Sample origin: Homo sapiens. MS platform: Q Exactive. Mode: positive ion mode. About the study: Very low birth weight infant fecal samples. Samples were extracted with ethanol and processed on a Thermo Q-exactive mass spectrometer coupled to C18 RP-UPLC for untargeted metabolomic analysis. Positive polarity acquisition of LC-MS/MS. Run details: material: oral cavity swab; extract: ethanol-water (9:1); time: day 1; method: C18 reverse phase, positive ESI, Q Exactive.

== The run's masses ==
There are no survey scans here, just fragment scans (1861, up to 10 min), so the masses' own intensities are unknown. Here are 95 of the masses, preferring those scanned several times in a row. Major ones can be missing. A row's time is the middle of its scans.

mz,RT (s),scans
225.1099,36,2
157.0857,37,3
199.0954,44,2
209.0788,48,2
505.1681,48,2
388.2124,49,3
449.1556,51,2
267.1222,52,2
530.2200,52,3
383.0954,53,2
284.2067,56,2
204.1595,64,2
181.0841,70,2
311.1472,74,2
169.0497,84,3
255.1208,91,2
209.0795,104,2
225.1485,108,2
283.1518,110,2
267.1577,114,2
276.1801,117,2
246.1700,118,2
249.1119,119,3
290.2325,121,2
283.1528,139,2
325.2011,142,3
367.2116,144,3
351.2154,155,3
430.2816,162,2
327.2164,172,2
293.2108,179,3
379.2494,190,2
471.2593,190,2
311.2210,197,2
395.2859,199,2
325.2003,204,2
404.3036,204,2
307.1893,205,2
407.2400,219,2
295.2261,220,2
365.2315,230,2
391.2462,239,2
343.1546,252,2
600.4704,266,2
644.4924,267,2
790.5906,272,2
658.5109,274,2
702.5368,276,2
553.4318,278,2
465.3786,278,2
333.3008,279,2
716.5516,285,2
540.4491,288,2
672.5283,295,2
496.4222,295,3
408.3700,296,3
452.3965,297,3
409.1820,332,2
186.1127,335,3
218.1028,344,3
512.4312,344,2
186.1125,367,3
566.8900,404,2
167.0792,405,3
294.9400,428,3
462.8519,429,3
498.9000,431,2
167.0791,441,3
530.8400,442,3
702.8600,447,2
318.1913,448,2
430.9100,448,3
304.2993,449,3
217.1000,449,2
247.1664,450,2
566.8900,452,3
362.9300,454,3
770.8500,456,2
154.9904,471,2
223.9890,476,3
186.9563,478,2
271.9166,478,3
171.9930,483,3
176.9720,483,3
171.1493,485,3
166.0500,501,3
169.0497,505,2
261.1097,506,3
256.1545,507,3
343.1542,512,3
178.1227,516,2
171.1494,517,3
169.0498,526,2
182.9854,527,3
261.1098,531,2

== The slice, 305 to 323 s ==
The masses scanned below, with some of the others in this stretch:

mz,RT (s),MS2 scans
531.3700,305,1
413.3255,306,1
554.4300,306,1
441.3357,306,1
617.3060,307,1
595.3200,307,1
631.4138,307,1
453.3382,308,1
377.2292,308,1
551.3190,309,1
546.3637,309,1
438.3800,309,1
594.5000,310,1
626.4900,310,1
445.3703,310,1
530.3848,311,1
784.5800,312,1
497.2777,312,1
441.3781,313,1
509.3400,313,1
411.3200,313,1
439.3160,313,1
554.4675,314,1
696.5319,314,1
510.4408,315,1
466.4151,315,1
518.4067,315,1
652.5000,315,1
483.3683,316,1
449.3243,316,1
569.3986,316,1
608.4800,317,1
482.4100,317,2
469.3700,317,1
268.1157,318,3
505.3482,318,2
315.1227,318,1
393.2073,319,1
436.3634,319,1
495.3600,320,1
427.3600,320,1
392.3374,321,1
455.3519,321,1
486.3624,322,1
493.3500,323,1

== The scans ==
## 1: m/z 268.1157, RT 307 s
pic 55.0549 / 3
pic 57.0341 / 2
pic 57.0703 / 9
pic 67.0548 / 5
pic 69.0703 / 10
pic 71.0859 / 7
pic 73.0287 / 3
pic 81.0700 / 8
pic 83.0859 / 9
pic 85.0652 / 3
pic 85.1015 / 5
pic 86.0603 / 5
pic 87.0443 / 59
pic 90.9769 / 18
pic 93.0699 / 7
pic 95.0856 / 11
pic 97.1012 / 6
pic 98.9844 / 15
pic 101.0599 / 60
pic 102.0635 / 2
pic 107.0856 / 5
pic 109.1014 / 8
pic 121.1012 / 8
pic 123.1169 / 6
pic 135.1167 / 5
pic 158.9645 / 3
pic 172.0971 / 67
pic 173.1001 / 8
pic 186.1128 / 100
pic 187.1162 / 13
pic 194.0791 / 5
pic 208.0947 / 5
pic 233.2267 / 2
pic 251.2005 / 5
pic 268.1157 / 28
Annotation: Fragments with one fitting formula: 109.1014 C8H13+, 97.1012 C7H13+, 95.0856 C7H11+, 93.0699 C7H9+, 87.0443 C4H7O2+, 83.0859 C6H11+, 81.0700 C6H9+, 71.0859 C5H11+, 69.0703 C5H9+, 67.0548 C5H7+, 57.0703 C4H9+. Ranked ion formulas (unconfirmed): C11H17F3NO3+, score 0.09.

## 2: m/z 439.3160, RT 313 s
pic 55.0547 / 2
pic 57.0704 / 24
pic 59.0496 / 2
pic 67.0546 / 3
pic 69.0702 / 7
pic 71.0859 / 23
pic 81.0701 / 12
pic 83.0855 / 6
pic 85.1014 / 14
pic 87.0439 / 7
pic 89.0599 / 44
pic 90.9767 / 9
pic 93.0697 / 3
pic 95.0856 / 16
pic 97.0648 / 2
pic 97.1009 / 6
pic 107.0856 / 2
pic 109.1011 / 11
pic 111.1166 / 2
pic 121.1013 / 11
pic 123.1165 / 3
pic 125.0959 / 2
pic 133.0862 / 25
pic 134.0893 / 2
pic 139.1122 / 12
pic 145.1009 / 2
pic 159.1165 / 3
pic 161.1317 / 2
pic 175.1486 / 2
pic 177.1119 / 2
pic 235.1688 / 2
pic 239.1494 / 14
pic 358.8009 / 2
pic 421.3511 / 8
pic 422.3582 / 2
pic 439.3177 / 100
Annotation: Fragments with one fitting formula: 159.1165 C12H15+, 123.1165 C9H15+, 121.1013 C9H13+, 111.1166 C8H15+, 109.1011 C8H13+, 107.0856 C8H11+, 97.1009 C7H13+, 95.0856 C7H11+, 93.0697 C7H9+, 89.0599 C4H9O2+, 87.0439 C4H7O2+, 85.1014 C6H13+, 83.0855 C6H11+, 81.0701 C6H9+, 71.0859 C5H11+, 69.0702 C5H9+, 67.0546 C5H7+, 59.0496 C3H7O+, 57.0704 C4H9+. Ranked ion formulas (unconfirmed): C24H43N2O5+, score 0.37.

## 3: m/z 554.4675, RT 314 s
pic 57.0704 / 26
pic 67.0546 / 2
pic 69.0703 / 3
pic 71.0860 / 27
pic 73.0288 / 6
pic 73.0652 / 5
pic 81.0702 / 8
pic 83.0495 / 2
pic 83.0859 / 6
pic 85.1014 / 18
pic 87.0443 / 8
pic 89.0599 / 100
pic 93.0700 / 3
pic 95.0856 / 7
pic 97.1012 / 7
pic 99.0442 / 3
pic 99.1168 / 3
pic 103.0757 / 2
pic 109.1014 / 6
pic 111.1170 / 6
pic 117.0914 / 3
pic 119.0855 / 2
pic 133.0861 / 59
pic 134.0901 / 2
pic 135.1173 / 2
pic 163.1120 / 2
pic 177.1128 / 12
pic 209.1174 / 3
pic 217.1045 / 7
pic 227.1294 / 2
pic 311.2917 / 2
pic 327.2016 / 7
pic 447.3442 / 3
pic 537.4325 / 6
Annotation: Likely formula C29H60O8 ([M+NH4]+, ion C29H64NO8+). (p = 0.85).
Fragment ions: m/z 327.2016 C14H31O8+; m/z 111.1170 C8H15+; m/z 109.1014 C8H13+; m/z 97.1012 C7H13+; m/z 95.0856 C7H11+; m/z 87.0443 C4H7O2+; m/z 85.1014 C6H13+; m/z 83.0859 C6H11+; m/z 81.0702 C6H9+; m/z 73.0652 C4H9O+; m/z 73.0288 C3H5O2+; m/z 71.0860 C5H11+; m/z 57.0704 C4H9+

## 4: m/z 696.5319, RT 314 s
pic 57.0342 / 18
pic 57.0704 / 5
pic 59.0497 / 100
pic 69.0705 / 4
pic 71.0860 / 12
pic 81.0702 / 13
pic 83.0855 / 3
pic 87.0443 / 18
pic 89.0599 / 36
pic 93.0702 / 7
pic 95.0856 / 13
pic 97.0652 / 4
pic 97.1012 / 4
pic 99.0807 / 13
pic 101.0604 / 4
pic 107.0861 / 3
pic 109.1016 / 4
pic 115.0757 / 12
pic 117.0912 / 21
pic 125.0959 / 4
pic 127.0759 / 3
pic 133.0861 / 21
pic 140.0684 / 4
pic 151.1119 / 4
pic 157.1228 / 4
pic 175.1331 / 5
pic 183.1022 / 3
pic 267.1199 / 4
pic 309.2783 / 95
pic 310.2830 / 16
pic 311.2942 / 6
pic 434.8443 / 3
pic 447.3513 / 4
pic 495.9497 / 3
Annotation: Likely formula C36H70O11 ([M+NH4]+, ion C36H74NO11+). (p = 0.84).
Fragment ions: m/z 311.2942 C20H39O2+; m/z 309.2783 C20H37O2+; m/z 175.1331 C9H19O3+; m/z 133.0861 C6H13O3+; m/z 117.0912 C6H13O2+; m/z 115.0757 C6H11O2+; m/z 109.1016 C8H13+; m/z 99.0807 C6H11O+; m/z 95.0856 C7H11+; m/z 93.0702 C7H9+; m/z 89.0599 C4H9O2+; m/z 87.0443 C4H7O2+; m/z 81.0702 C6H9+; m/z 71.0860 C5H11+; m/z 69.0705 C5H9+; m/z 59.0497 C3H7O+; m/z 57.0704 C4H9+; m/z 57.0342 C3H5O+
Possible structures for C36H70O11 [M+NH4]+ (probability): CCCCCCCCC=CCCCCCCCC(=O)OCCOCCOCCOCCOCCOCCOCCOCCOCCO (45%); other (55%)

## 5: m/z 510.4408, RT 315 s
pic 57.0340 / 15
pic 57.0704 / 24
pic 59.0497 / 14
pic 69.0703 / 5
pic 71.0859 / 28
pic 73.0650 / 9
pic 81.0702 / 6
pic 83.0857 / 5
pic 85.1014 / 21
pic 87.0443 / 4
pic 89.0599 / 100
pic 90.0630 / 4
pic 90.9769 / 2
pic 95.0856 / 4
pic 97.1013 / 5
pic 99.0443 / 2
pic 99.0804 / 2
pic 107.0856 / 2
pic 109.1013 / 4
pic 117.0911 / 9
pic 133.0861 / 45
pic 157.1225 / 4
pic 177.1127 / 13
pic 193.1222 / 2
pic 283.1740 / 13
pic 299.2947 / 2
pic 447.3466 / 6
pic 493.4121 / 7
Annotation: [M+NH4]+ of C27H56O7; a weak lead is CCCCCCCCCCCCCCCOCCOCCOCCOCCOCCOCCO or something close to it. (p = 0.62). Likely class: Organooxygen compounds.
Fragment ions: m/z 493.4121 C27H57O7+; m/z 283.1740 C12H27O7+; m/z 157.1225 C9H17O2+; m/z 117.0911 C6H13O2+; m/z 97.1013 C7H13+; m/z 95.0856 C7H11+; m/z 87.0443 C4H7O2+; m/z 85.1014 C6H13+; m/z 83.0857 C6H11+; m/z 81.0702 C6H9+; m/z 73.0650 C4H9O+; m/z 71.0859 C5H11+; m/z 69.0703 C5H9+; m/z 59.0497 C3H7O+; m/z 57.0704 C4H9+; m/z 57.0340 C3H5O+

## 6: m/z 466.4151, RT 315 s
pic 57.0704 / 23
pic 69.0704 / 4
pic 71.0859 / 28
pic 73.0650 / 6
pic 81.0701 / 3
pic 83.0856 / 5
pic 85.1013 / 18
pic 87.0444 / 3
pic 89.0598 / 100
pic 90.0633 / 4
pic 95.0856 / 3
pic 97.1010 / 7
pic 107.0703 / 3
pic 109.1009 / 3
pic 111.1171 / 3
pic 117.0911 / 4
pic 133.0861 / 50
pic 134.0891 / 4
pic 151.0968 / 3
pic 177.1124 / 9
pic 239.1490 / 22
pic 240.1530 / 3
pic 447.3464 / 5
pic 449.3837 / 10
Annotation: Fragments with one fitting formula: 97.1010 C7H13+, 89.0598 C4H9O2+, 85.1013 C6H13+, 71.0859 C5H11+, 57.0704 C4H9+.

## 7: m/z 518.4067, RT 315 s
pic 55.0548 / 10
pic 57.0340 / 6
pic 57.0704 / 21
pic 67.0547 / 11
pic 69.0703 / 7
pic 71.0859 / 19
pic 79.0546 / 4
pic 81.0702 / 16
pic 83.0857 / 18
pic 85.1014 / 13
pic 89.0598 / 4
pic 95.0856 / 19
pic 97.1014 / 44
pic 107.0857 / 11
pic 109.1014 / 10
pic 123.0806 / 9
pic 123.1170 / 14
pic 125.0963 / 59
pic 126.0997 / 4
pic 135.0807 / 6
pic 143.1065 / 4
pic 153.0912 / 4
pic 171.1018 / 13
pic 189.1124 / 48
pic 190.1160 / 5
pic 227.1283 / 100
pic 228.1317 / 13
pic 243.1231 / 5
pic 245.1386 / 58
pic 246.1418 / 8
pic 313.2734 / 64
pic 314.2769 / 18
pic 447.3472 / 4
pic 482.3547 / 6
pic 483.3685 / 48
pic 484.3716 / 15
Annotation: Tentative composition C28H56NO7+.
Fragment ions: m/z 483.3685 C28H51O6+; m/z 447.3472 C28H47O4+; m/z 313.2734 C19H37O3+; m/z 245.1386 C12H21O5+; m/z 243.1231 C12H19O5+; m/z 227.1283 C12H19O4+; m/z 189.1124 C9H17O4+; m/z 171.1018 C9H15O3+; m/z 153.0912 C9H13O2+; m/z 143.1065 C8H15O2+; m/z 135.0807 C9H11O+; m/z 123.1170 C9H15+; m/z 109.1014 C8H13+; m/z 107.0857 C8H11+; m/z 97.1014 C7H13+; m/z 95.0856 C7H11+; m/z 85.1014 C6H13+; m/z 83.0857 C6H11+; m/z 81.0702 C6H9+; m/z 79.0546 C6H7+; m/z 71.0859 C5H11+; m/z 69.0703 C5H9+; m/z 67.0547 C5H7+; m/z 57.0704 C4H9+; m/z 57.0340 C3H5O+; m/z 55.0548 C4H7+

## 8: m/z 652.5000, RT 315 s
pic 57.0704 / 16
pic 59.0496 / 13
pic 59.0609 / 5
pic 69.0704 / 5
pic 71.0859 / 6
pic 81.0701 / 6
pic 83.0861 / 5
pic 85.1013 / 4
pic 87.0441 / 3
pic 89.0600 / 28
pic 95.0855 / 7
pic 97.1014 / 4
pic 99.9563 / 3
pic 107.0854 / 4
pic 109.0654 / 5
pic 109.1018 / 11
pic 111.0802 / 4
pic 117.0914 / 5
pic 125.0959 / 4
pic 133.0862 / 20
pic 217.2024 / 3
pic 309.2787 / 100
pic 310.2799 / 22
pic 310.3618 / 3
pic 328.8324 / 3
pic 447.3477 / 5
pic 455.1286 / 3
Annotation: [M+NH4]+ of C34H66O10; a weak lead is CCCCCCCCC=CCCCCCCCC(=O)OCCOCCOCCOCCOCCOCCOCCOCCO or something close to it. (p = 0.56). Likely class: Fatty Acyls.
Fragment ions: m/z 309.2787 C20H37O2+; m/z 117.0914 C6H13O2+; m/z 109.1018 C8H13+; m/z 109.0654 C7H9O+; m/z 107.0854 C8H11+; m/z 97.1014 C7H13+; m/z 95.0855 C7H11+; m/z 83.0861 C6H11+; m/z 81.0701 C6H9+; m/z 71.0859 C5H11+; m/z 69.0704 C5H9+; m/z 59.0496 C3H7O+; m/z 57.0704 C4H9+

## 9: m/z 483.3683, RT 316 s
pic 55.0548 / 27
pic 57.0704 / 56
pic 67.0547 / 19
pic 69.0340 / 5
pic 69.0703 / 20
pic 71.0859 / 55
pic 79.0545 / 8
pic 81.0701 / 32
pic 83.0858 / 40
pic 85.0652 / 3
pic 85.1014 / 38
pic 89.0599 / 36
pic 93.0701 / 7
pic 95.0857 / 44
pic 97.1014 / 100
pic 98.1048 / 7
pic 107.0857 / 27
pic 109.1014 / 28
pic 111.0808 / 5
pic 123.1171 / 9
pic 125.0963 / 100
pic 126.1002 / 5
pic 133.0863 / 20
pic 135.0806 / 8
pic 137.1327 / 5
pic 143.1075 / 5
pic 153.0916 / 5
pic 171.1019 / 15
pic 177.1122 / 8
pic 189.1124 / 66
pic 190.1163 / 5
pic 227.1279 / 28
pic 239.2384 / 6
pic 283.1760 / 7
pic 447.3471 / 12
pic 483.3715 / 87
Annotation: Tentative composition C28H51O6+. Another ion of the same compound would help confirm this. (p = 0.65).
Fragment ions: m/z 483.3715 precursor; m/z 447.3471 C28H47O4+; m/z 239.2384 C16H31O+; m/z 227.1279 C12H19O4+; m/z 189.1124 C9H17O4+; m/z 171.1019 C9H15O3+; m/z 153.0916 C9H13O2+; m/z 143.1075 C8H15O2+; m/z 137.1327 C10H17+; m/z 135.0806 C9H11O+; m/z 123.1171 C9H15+; m/z 111.0808 C7H11O+; m/z 109.1014 C8H13+; m/z 107.0857 C8H11+; m/z 97.1014 C7H13+; m/z 95.0857 C7H11+; m/z 93.0701 C7H9+; m/z 85.1014 C6H13+; m/z 83.0858 C6H11+; m/z 81.0701 C6H9+; m/z 79.0545 C6H7+; m/z 71.0859 C5H11+; m/z 69.0703 C5H9+; m/z 69.0340 C4H5O+; m/z 67.0547 C5H7+; m/z 57.0704 C4H9+; m/z 55.0548 C4H7+

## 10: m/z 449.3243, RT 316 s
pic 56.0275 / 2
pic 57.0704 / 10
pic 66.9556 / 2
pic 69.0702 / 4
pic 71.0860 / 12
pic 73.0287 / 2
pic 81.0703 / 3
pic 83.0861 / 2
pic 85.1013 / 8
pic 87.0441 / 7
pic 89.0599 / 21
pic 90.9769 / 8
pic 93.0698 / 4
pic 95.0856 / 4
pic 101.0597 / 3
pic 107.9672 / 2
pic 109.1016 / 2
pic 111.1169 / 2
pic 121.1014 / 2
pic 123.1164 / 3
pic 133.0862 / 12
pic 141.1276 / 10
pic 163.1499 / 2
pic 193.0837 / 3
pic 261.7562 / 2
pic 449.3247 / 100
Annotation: Tentative composition C25H46NaO5+.
Fragment ions: m/z 449.3247 precursor; m/z 193.0837 C9H14NaO3+; m/z 141.1276 C9H17O+; m/z 123.1164 C9H15+; m/z 121.1014 C9H13+; m/z 111.1169 C8H15+; m/z 109.1016 C8H13+; m/z 101.0597 C5H9O2+; m/z 95.0856 C7H11+; m/z 93.0698 C7H9+; m/z 87.0441 C4H7O2+; m/z 85.1013 C6H13+; m/z 83.0861 C6H11+; m/z 81.0703 C6H9+; m/z 73.0287 C3H5O2+; m/z 71.0860 C5H11+; m/z 69.0702 C5H9+; m/z 57.0704 C4H9+

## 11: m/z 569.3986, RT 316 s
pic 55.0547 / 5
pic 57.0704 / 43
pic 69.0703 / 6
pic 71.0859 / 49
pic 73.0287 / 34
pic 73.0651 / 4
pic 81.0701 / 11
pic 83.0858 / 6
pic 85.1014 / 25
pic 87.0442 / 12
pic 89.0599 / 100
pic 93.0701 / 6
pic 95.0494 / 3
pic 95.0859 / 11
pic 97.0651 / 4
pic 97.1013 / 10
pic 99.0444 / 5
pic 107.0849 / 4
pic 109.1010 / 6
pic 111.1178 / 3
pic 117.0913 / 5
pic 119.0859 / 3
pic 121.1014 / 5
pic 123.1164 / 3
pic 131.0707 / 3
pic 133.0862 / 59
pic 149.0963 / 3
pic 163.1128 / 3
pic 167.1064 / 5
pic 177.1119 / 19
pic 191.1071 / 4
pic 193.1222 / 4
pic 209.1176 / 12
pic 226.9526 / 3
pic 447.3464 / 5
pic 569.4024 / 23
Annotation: Tentative composition C30H59NaO6P+. Another ion of the same compound would help confirm this. (p = 0.81).
Fragment ions: m/z 209.1176 C12H17O3+; m/z 193.1222 C12H17O2+; m/z 191.1071 C12H15O2+; m/z 167.1064 C10H15O2+; m/z 121.1014 C9H13+; m/z 117.0913 C6H13O2+; m/z 109.1010 C8H13+; m/z 99.0444 C5H7O2+; m/z 97.1013 C7H13+; m/z 97.0651 C6H9O+; m/z 95.0859 C7H11+; m/z 93.0701 C7H9+; m/z 87.0442 C4H7O2+; m/z 85.1014 C6H13+; m/z 83.0858 C6H11+; m/z 81.0701 C6H9+; m/z 73.0287 C3H5O2+; m/z 71.0859 C5H11+; m/z 69.0703 C5H9+; m/z 57.0704 C4H9+; m/z 55.0547 C4H7+

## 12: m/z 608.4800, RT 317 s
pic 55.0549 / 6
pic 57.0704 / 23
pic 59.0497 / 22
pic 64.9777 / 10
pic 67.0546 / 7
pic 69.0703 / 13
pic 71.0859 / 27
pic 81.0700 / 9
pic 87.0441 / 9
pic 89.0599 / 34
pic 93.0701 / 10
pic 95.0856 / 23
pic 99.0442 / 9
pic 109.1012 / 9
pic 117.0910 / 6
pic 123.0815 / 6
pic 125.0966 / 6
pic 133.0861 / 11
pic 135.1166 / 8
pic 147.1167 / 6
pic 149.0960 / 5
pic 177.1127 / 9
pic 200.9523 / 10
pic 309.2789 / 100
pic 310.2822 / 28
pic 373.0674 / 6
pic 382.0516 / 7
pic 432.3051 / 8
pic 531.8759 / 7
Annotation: Fragments with one fitting formula: 147.1167 C11H15+, 135.1166 C10H15+, 109.1012 C8H13+, 95.0856 C7H11+, 93.0701 C7H9+, 89.0599 C4H9O2+, 87.0441 C4H7O2+, 81.0700 C6H9+, 71.0859 C5H11+, 69.0703 C5H9+, 67.0546 C5H7+, 59.0497 C3H7O+, 57.0704 C4H9+, 55.0549 C4H7+.

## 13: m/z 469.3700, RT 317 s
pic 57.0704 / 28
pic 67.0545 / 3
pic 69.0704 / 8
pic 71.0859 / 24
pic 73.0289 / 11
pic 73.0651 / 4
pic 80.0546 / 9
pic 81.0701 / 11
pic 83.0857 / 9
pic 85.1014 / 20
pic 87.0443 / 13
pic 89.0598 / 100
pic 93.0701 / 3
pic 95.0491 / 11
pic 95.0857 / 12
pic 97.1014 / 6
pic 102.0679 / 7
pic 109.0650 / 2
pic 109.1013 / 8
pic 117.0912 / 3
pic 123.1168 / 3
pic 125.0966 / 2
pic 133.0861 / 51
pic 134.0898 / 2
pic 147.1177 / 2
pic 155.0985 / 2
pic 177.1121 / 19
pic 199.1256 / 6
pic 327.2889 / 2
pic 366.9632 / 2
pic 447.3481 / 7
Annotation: Fragments with one fitting formula: 109.1013 C8H13+, 97.1014 C7H13+, 95.0857 C7H11+, 89.0598 C4H9O2+, 87.0443 C4H7O2+, 85.1014 C6H13+, 83.0857 C6H11+, 81.0701 C6H9+, 73.0289 C3H5O2+, 71.0859 C5H11+, 69.0704 C5H9+, 57.0704 C4H9+.

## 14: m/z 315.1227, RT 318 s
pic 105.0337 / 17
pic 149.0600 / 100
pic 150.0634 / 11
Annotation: [M+H]+ of C18H18O5, probably Diethylene glycol dibenzoate, O=C(OCCOCCOC(=O)c1ccccc1)c1ccccc1. (p = 0.84).
Fragment ions: m/z 149.0600 C9H9O2+ (piece *CCOC(=O)c1ccccc1); m/z 105.0337 C7H5O+ benzoyl
Possible structures for C18H18O5 [M+H]+ (probability): Diethylene glycol dibenzoate, O=C(OCCOCCOC(=O)c1ccccc1)c1ccccc1 (84%); other (16%)

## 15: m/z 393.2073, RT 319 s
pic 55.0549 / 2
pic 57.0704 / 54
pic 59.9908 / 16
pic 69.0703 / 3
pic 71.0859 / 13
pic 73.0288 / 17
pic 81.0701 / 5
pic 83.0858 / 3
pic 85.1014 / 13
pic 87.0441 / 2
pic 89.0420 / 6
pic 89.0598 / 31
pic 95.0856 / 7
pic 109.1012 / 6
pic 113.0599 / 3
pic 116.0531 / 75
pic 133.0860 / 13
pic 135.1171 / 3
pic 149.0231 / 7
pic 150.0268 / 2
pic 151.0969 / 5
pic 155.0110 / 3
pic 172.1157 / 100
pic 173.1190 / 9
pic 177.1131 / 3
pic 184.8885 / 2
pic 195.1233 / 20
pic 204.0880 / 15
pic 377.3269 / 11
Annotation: Tentative composition C16H34NaO9+. Another ion of the same compound would help confirm this. Some main peaks are unassigned, so the spectrum may be mixed.

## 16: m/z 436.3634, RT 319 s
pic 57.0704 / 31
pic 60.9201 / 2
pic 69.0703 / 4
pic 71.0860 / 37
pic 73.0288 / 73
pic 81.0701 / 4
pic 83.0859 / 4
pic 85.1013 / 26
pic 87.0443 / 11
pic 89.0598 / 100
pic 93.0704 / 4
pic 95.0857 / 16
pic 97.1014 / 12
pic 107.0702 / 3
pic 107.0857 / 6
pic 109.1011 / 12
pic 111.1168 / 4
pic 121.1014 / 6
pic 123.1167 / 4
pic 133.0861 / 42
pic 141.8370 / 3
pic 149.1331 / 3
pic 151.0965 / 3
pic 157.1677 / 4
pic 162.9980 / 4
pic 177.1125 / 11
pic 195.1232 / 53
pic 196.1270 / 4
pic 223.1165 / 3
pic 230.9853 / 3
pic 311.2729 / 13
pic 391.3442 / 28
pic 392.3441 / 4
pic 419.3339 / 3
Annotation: Likely formula C23H46O6 ([M+NH4]+, ion C23H50NO6+). (p = 0.88). Likely class: Carboxylic acids and derivatives.
Fragment ions: m/z 391.3442 C22H47O5+; m/z 195.1232 C8H19O5+; m/z 121.1014 C9H13+; m/z 109.1011 C8H13+; m/z 107.0857 C8H11+; m/z 97.1014 C7H13+; m/z 95.0857 C7H11+; m/z 87.0443 C4H7O2+; m/z 85.1013 C6H13+; m/z 83.0859 C6H11+; m/z 73.0288 C3H5O2+; m/z 71.0860 C5H11+; m/z 57.0704 C4H9+
Possible structures for C23H46O6 [M+NH4]+ (probability): CCCCCCCCCCCCCCOCCOCCOCCOCCOC=O (in silico) (21%); other (79%)

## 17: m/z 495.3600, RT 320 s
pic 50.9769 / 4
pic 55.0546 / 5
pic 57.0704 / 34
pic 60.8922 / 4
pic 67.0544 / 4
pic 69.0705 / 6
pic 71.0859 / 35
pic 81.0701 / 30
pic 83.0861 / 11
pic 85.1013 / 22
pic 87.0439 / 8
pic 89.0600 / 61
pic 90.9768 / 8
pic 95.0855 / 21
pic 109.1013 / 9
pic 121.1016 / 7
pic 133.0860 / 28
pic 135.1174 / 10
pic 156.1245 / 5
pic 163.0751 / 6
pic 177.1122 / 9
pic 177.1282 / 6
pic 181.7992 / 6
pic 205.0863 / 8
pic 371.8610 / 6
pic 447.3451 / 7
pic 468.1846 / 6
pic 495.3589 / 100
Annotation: Fragments with one fitting formula: 135.1174 C10H15+, 121.1016 C9H13+, 109.1013 C8H13+, 95.0855 C7H11+, 89.0600 C4H9O2+, 87.0439 C4H7O2+, 85.1013 C6H13+, 83.0861 C6H11+, 81.0701 C6H9+, 71.0859 C5H11+, 69.0705 C5H9+, 67.0544 C5H7+, 57.0704 C4H9+, 55.0546 C4H7+.

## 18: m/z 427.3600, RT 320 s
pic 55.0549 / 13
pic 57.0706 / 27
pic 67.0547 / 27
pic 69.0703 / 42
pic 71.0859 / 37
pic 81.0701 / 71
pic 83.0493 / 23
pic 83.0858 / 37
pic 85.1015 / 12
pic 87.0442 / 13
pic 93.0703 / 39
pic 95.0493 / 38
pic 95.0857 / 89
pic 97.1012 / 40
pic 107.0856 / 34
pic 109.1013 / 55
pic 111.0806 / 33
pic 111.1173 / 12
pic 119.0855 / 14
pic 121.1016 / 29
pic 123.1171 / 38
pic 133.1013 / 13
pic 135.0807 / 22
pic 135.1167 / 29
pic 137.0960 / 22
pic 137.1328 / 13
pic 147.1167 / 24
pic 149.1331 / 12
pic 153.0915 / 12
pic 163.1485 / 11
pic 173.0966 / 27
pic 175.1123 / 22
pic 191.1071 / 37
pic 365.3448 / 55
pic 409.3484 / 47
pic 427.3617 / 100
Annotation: Losses from the precursor: H2O to 409.3484. Fragments with one fitting formula: 163.1485 C12H19+, 149.1331 C11H17+, 147.1167 C11H15+, 137.1328 C10H17+, 135.1167 C10H15+, 133.1013 C10H13+, 123.1171 C9H15+, 121.1016 C9H13+, 119.0855 C9H11+, 111.1173 C8H15+, 109.1013 C8H13+, 107.0856 C8H11+, 97.1012 C7H13+, 95.0857 C7H11+, 93.0703 C7H9+, 87.0442 C4H7O2+, 85.1015 C6H13+, 83.0858 C6H11+, 81.0701 C6H9+, 71.0859 C5H11+, 69.0703 C5H9+, 67.0547 C5H7+, 57.0706 C4H9+, 55.0549 C4H7+.

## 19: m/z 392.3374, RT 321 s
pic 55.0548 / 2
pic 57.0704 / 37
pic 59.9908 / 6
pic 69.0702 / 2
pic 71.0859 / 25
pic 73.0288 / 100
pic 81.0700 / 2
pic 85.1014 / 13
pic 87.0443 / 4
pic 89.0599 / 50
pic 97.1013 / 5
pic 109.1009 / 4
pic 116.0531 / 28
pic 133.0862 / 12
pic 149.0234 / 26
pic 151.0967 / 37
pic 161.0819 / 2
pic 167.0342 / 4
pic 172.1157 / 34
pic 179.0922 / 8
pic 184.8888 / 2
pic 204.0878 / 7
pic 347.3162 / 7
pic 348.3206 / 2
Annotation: Likely formula C21H42O5 ([M+NH4]+, ion C21H46NO5+). (p = 0.76).
Fragment ions: m/z 347.3162 C20H43O4+; m/z 179.0922 C7H15O5+; m/z 151.0967 C6H15O4+; m/z 97.1013 C7H13+; m/z 87.0443 C4H7O2+; m/z 85.1014 C6H13+; m/z 73.0288 C3H5O2+; m/z 71.0859 C5H11+; m/z 57.0704 C4H9+
Possible structures for C21H42O5 [M+NH4]+ (probability): CCCCCCCCCCCCCCOCCOCCOCCOC=O (in silico) (17%); other (83%)

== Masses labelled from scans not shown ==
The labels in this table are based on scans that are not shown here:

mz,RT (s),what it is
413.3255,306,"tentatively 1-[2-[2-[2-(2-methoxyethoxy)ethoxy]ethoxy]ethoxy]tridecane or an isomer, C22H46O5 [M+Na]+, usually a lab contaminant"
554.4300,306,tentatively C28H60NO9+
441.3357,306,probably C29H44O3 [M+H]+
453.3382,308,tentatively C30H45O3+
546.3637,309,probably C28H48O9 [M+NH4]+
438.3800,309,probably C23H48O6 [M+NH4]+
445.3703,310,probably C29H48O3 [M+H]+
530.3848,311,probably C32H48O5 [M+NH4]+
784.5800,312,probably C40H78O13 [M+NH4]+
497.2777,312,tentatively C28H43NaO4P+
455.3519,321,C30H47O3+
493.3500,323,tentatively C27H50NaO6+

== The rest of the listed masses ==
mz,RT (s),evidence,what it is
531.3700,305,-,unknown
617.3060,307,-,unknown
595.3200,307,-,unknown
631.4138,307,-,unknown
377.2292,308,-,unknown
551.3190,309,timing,probably [M+Na]+ of the molecule that gives 546.3637 (C28H48O9)
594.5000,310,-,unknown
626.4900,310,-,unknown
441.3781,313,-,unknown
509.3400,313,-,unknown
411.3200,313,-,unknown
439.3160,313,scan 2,unknown
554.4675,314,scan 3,probably C29H60O8 [M+NH4]+
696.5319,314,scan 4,probably C36H70O11 [M+NH4]+
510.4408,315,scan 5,"tentatively CCCCCCCCCCCCCCCOCCOCCOCCOCCOCCOCCO or an isomer, C27H56O7 [M+NH4]+, usually a lab contaminant"
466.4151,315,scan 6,unknown
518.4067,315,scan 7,tentatively C28H56NO7+
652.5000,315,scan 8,"tentatively CCCCCCCCC=CCCCCCCCC(=O)OCCOCCOCCOCCOCCOCCOCCOCCO or an isomer, C34H66O10 [M+NH4]+, usually a lab contaminant"
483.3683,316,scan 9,tentatively C28H51O6+
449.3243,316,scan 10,tentatively C25H46NaO5+
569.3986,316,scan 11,tentatively C30H59NaO6P+
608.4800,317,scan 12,unknown
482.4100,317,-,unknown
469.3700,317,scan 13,unknown
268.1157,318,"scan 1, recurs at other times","unknown (perhaps background, or a peak's tail)"
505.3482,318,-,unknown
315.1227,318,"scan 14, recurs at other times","likely Diethylene glycol dibenzoate, C18H18O5 [M+H]+, usually a lab contaminant (perhaps background, or a peak's tail)"
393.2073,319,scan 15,tentatively C16H34NaO9+ (the spectrum may be mixed)
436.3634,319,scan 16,probably C23H46O6 [M+NH4]+
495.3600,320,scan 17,unknown
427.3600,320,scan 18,unknown
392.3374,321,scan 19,probably C21H42O5 [M+NH4]+
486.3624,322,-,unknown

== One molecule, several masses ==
- At 309 s, 2 masses probably come from one molecule, C28H48O9: 546.3637 [M+NH4]+ and 551.3190 [M+Na]+.